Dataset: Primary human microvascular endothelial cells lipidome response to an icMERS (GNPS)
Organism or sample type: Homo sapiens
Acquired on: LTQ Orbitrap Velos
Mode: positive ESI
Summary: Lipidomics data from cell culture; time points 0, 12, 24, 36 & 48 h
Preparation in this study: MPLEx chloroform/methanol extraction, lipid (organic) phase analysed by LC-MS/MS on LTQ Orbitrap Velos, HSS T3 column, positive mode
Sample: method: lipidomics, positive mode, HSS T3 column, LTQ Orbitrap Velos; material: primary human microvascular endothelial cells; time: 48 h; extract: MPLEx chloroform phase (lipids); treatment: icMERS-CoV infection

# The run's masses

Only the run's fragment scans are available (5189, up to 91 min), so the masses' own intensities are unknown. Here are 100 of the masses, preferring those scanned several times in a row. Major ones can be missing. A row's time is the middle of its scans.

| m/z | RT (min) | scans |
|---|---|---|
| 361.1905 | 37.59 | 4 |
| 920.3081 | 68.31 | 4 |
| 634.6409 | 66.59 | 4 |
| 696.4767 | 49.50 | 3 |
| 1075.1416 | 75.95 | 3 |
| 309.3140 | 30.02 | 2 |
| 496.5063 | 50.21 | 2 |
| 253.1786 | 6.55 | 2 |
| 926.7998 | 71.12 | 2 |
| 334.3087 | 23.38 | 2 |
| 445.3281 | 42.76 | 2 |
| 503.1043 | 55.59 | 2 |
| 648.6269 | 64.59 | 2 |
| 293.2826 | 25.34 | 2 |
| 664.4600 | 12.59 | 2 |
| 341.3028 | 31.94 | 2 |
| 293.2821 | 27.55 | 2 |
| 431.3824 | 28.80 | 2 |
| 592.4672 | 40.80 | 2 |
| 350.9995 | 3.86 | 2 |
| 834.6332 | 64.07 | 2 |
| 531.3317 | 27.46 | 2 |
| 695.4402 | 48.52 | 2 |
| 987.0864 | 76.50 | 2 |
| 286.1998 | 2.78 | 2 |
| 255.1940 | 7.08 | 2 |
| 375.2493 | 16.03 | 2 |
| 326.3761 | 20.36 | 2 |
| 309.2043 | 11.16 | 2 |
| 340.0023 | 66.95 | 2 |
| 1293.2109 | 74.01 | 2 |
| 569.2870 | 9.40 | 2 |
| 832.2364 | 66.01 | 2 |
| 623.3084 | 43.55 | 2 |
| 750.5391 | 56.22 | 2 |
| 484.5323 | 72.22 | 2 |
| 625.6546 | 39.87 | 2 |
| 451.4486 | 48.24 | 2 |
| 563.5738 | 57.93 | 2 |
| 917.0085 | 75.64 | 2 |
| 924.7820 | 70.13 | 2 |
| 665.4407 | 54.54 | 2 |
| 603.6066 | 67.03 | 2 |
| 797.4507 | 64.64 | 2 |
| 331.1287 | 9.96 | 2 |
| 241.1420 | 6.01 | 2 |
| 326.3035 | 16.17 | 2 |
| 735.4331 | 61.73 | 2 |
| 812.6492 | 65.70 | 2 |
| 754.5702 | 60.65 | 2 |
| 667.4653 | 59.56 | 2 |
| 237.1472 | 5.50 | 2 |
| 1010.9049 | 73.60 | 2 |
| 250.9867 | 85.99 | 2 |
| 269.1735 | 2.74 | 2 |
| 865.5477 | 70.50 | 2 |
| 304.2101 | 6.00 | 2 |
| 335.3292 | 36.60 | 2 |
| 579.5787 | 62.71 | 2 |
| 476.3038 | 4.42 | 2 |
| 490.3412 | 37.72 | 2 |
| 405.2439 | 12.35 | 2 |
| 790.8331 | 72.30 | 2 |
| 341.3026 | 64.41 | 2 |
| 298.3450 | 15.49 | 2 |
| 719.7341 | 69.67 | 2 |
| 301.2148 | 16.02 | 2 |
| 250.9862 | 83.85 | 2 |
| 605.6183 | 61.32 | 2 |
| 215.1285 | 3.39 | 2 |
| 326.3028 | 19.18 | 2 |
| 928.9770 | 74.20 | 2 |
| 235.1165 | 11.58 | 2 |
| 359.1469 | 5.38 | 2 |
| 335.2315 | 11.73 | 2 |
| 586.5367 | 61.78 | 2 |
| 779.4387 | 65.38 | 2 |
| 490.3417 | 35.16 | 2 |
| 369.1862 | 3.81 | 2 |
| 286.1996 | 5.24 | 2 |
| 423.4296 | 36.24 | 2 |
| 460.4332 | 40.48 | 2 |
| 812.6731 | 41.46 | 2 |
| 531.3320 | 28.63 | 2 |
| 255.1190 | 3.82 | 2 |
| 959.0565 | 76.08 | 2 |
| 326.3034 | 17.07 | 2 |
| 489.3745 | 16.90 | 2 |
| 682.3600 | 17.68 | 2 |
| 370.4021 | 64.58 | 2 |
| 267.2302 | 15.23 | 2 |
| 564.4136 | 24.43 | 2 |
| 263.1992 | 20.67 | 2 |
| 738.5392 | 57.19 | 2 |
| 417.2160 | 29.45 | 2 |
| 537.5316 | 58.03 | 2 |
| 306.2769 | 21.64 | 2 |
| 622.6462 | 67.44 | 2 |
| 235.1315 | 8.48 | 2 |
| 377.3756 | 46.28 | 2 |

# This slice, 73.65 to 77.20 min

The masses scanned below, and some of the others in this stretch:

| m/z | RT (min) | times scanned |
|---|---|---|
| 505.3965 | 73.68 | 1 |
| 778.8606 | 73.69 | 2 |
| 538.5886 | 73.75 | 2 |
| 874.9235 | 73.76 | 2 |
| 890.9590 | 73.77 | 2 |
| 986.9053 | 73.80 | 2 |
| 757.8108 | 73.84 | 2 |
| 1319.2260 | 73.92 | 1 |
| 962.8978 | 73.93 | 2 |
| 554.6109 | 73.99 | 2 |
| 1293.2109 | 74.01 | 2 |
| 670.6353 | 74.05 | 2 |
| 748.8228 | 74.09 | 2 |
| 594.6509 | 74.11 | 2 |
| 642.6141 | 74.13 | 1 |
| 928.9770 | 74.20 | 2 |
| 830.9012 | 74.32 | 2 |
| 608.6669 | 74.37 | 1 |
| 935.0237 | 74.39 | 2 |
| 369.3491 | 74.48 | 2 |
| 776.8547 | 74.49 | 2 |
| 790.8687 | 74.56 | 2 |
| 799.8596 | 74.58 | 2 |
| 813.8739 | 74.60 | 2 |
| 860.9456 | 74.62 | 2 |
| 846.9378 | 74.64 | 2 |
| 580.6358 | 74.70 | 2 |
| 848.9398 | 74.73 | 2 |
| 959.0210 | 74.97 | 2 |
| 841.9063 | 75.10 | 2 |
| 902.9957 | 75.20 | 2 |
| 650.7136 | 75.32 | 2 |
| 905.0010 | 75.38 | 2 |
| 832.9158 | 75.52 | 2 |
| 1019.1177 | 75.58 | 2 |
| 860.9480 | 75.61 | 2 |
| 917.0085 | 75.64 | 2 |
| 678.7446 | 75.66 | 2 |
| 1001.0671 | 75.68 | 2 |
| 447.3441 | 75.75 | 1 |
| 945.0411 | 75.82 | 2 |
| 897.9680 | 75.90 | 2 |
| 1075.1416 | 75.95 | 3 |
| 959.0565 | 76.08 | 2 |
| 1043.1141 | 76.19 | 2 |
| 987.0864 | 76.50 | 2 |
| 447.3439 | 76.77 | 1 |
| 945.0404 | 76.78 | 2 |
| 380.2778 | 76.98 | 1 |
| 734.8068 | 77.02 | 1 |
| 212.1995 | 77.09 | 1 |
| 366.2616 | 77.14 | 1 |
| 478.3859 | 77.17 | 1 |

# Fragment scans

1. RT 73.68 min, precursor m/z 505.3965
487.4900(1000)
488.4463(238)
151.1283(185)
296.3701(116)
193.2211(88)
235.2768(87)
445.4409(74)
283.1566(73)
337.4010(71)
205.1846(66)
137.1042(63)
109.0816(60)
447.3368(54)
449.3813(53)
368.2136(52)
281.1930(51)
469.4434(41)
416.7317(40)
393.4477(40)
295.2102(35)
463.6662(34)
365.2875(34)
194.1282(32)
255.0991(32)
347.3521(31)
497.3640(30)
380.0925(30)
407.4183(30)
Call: Tentative composition C30H53N2O4+. This scan alone may not settle the call.

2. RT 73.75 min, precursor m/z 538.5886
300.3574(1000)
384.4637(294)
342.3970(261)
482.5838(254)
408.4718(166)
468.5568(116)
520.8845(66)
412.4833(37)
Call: Ion formula C36H76NO+; adduct and structure open. This scan alone may not settle the call. Much of the strong signal is not assigned to this ion.

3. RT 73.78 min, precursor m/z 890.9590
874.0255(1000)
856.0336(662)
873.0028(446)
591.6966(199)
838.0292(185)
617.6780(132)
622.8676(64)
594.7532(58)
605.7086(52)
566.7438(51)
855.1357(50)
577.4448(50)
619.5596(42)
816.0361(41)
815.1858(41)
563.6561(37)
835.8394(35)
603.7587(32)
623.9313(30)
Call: Tentative composition C60H124NO2+. This scan alone may not settle the call. Much of the strong signal is not assigned to this ion.

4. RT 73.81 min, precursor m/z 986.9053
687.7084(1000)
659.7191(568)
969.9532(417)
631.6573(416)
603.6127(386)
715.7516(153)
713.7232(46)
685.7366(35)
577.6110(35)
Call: Tentative composition C63H120NO6+.

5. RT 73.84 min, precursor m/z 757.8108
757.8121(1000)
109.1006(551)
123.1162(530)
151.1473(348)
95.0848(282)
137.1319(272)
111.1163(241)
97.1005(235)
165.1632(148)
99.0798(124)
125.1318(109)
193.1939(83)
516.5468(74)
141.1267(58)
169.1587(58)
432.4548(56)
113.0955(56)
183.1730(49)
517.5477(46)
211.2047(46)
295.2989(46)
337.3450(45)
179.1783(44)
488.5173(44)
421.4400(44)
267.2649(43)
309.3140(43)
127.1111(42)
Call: Candidate ion formulas, none certain: C53H105O+, score 0.83. Top candidate: [M+H]+ of C53H104O. Assuming C53H105O+: assigned ions: 421.4400 C29H57O+, 337.3450 C23H45O+, 309.3140 C21H41O+, 295.2989 C20H39O+, 211.2047 C14H27O+, 193.1939 C14H25+, 183.1730 C12H23O+, 179.1783 C13H23+, 169.1587 C11H21O+, 165.1632 C12H21+, 151.1473 C11H19+, 141.1267 C9H17O+, 137.1319 C10H17+, 127.1111 C8H15O+, 125.1318 C9H17+, 123.1162 C9H15+, 113.0955 C7H13O+, 111.1163 C8H15+, 109.1006 C8H13+, 99.0798 C6H11O+, 97.1005 C7H13+, 95.0848 C7H11+.

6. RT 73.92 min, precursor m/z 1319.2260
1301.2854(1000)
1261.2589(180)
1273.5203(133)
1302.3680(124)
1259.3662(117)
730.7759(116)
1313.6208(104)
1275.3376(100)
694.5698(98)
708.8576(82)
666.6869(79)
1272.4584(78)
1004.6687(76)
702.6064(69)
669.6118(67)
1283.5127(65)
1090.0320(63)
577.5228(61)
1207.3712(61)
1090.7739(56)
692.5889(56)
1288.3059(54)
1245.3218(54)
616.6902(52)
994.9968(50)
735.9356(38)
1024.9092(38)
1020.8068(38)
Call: Tentative composition C90H160NO4+. Another ion of the same compound would help confirm this. Much of the strong signal is not assigned to this ion.

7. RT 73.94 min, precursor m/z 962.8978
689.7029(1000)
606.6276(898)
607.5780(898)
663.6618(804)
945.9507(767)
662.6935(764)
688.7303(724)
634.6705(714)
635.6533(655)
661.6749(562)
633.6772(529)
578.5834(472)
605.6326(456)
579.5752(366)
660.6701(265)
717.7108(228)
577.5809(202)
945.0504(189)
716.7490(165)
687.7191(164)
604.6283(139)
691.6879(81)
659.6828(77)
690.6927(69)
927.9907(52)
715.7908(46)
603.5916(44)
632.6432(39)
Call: Tentative composition C61H118NO6+. (p = 0.87) Class: Glycerolipids. The selected precursor is its M+2 isotope peak.

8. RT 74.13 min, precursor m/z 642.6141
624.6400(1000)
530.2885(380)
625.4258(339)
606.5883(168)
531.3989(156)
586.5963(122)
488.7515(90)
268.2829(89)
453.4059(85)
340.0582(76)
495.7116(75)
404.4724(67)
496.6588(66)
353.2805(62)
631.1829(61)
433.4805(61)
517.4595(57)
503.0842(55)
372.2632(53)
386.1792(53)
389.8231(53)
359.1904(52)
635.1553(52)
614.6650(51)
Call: Tentative composition C43H80NO2+.

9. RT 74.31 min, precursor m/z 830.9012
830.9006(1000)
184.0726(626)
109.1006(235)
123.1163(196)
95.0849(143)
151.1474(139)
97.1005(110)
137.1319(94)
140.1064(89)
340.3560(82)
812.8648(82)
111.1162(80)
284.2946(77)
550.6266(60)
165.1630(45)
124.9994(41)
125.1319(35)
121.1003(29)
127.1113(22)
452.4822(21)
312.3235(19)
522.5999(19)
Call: Low-mass fragments fit 165.1630 C12H21+, 151.1474 C11H19+, 140.1064 C8H14NO+, 137.1319 C10H17+, 125.1319 C9H17+, 123.1163 C9H15+, 111.1162 C8H15+, 109.1006 C8H13+, 97.1005 C7H13+, 95.0849 C7H11+.

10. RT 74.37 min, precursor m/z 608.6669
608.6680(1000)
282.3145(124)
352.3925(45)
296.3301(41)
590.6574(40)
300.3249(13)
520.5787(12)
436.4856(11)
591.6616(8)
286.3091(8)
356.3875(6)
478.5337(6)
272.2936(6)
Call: Tentative composition C41H86NO+. This scan alone may not settle the call. (p = 0.79).
Fragment ions:
- 272.2936 C17H38NO+
- 282.3145 C19H40N+
- 286.3091 C18H40NO+
- 296.3301 C20H42N+
- 300.3249 C19H42NO+
- 352.3925 C24H50N+
- 356.3875 C23H50NO+
- 436.4856 C30H62N+
- 478.5337 C33H68N+
- 520.5787 C36H74N+ loss of C5H12O
- 590.6574 C41H84N+ loss of H2O
- 608.6680 C41H86NO+ precursor

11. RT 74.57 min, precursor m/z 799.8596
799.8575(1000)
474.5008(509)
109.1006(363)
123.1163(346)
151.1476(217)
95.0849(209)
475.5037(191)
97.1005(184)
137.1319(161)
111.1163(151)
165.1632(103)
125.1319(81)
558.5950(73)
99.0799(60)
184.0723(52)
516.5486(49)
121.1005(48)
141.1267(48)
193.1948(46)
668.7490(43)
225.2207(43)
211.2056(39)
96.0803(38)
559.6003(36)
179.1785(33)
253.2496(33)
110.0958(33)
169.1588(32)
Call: Low-mass fragments fit 165.1632 C12H21+, 151.1476 C11H19+, 141.1267 C9H17O+, 137.1319 C10H17+, 125.1319 C9H17+, 123.1163 C9H15+, 121.1005 C9H13+, 111.1163 C8H15+, 110.0958 C7H12N+, 109.1006 C8H13+, 99.0799 C6H11O+, 97.1005 C7H13+, 96.0803 C6H10N+, 95.0849 C7H11+.

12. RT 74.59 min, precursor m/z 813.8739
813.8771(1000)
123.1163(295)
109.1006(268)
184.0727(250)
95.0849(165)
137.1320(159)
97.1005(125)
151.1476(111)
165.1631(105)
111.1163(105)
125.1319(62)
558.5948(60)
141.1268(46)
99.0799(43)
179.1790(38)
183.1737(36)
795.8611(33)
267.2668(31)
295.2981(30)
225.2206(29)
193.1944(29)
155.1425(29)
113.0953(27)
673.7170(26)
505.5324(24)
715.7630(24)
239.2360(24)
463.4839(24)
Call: Low-mass fragments fit 165.1631 C12H21+, 155.1425 C10H19O+, 151.1476 C11H19+, 141.1268 C9H17O+, 137.1320 C10H17+, 125.1319 C9H17+, 123.1163 C9H15+, 111.1163 C8H15+, 109.1006 C8H13+, 99.0799 C6H11O+, 97.1005 C7H13+, 95.0849 C7H11+.

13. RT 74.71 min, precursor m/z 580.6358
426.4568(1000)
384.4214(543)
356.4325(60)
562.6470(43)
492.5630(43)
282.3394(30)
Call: Ion formula C39H82NO+; adduct and structure open. This scan alone may not settle the call.

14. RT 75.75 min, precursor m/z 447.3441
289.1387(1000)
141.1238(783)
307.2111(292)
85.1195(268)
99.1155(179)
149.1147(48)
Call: Tentative composition C28H47O4+. Much of the strong signal is not assigned to this ion.

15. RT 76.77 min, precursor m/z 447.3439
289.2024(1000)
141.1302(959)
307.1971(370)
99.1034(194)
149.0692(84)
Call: Tentative composition C28H47O4+. This scan alone may not settle the call. Much of the strong signal is not assigned to this ion.

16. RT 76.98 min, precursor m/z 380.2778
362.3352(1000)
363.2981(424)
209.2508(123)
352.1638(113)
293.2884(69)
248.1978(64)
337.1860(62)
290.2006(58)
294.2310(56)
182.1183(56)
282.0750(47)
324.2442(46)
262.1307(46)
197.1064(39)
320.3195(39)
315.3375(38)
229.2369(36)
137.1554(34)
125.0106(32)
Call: Tentative composition C22H38NO4+. This scan alone may not settle the call.

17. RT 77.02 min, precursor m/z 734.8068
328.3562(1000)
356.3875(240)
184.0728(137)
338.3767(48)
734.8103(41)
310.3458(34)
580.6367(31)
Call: Candidate ion formulas, none certain: C50H104NO+, score 0.80. Assuming C50H104NO+: assigned product ions: 356.3875 C23H50NO+, 338.3767 C23H48N+, 328.3562 C21H46NO+.

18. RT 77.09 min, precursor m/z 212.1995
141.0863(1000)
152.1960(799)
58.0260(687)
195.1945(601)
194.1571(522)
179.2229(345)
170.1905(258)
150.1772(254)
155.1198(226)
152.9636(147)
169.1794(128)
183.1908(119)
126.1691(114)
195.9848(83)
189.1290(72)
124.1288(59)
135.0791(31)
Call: Tentative composition C13H26NO+. Much of the strong signal is not assigned to this ion.

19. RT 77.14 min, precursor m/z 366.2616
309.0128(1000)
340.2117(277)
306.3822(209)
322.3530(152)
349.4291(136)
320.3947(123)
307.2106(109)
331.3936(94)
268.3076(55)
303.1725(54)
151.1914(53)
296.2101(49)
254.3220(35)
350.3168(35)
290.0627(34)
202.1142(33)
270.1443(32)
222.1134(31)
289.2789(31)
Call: Tentative composition C21H36NO4+. This scan alone may not settle the call. Much of the strong signal is not assigned to this ion.

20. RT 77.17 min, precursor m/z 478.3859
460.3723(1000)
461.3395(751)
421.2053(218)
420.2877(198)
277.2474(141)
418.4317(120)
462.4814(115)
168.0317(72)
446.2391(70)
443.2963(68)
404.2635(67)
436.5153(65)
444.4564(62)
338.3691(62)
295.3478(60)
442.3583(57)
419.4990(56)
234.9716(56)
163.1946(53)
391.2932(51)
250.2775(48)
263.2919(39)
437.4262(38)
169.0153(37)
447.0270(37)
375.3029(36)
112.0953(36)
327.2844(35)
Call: Tentative composition C29H52NO4+. This scan alone may not settle the call.

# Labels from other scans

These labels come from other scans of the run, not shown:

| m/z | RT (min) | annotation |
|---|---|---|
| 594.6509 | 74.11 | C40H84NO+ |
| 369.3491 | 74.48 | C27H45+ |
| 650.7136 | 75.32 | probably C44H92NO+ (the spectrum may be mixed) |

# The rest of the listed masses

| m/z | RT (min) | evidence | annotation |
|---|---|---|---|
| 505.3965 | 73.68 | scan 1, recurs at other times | tentatively C30H53N2O4+ (perhaps background, or a peak's tail) |
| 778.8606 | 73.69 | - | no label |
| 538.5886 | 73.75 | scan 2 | probably C36H76NO+ (the spectrum may be mixed) |
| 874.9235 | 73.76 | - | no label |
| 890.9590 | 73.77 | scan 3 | tentatively C60H124NO2+ (the spectrum may be mixed) |
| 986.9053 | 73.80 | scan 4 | tentatively C63H120NO6+ |
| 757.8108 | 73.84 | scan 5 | no label |
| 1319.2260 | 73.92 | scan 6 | tentatively C90H160NO4+ (the spectrum may be mixed) |
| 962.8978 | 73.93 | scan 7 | perhaps an isotope peak of C61H118NO6+ |
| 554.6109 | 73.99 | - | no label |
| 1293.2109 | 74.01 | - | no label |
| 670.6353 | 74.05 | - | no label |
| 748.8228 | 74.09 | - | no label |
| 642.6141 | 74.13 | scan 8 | tentatively C43H80NO2+ |
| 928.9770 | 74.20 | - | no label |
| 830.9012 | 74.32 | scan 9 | no label |
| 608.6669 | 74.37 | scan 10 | tentatively C41H86NO+ |
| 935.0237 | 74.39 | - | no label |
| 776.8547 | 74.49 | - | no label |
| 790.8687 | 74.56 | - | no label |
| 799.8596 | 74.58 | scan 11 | no label |
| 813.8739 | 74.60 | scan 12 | no label |
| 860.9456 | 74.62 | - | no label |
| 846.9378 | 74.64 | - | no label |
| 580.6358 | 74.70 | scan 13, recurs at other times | probably C39H82NO+ (perhaps background, or a peak's tail) |
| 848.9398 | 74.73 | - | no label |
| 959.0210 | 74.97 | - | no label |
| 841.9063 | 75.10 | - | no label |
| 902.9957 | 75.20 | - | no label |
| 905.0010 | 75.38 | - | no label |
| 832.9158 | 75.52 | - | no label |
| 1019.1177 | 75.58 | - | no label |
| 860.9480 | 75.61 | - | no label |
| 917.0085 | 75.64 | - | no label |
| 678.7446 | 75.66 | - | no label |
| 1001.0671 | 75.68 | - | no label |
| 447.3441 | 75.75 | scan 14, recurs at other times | tentatively C28H47O4+ (the spectrum may be mixed) (perhaps background, or a peak's tail) |
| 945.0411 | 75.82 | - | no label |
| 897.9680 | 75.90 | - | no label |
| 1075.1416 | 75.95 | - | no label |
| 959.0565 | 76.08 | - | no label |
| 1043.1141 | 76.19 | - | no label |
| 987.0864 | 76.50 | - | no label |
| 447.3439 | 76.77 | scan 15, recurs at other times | tentatively C28H47O4+ (the spectrum may be mixed) (perhaps background, or a peak's tail) |
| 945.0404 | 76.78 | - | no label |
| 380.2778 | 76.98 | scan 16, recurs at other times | tentatively C22H38NO4+ (perhaps background, or a peak's tail) |
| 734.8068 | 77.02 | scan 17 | no label |
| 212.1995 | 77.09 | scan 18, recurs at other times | tentatively C13H26NO+ (the spectrum may be mixed) (perhaps background, or a peak's tail) |
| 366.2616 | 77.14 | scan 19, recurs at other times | tentatively C21H36NO4+ (the spectrum may be mixed) (perhaps background, or a peak's tail) |
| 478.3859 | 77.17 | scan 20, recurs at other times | tentatively C29H52NO4+ (perhaps background, or a peak's tail) |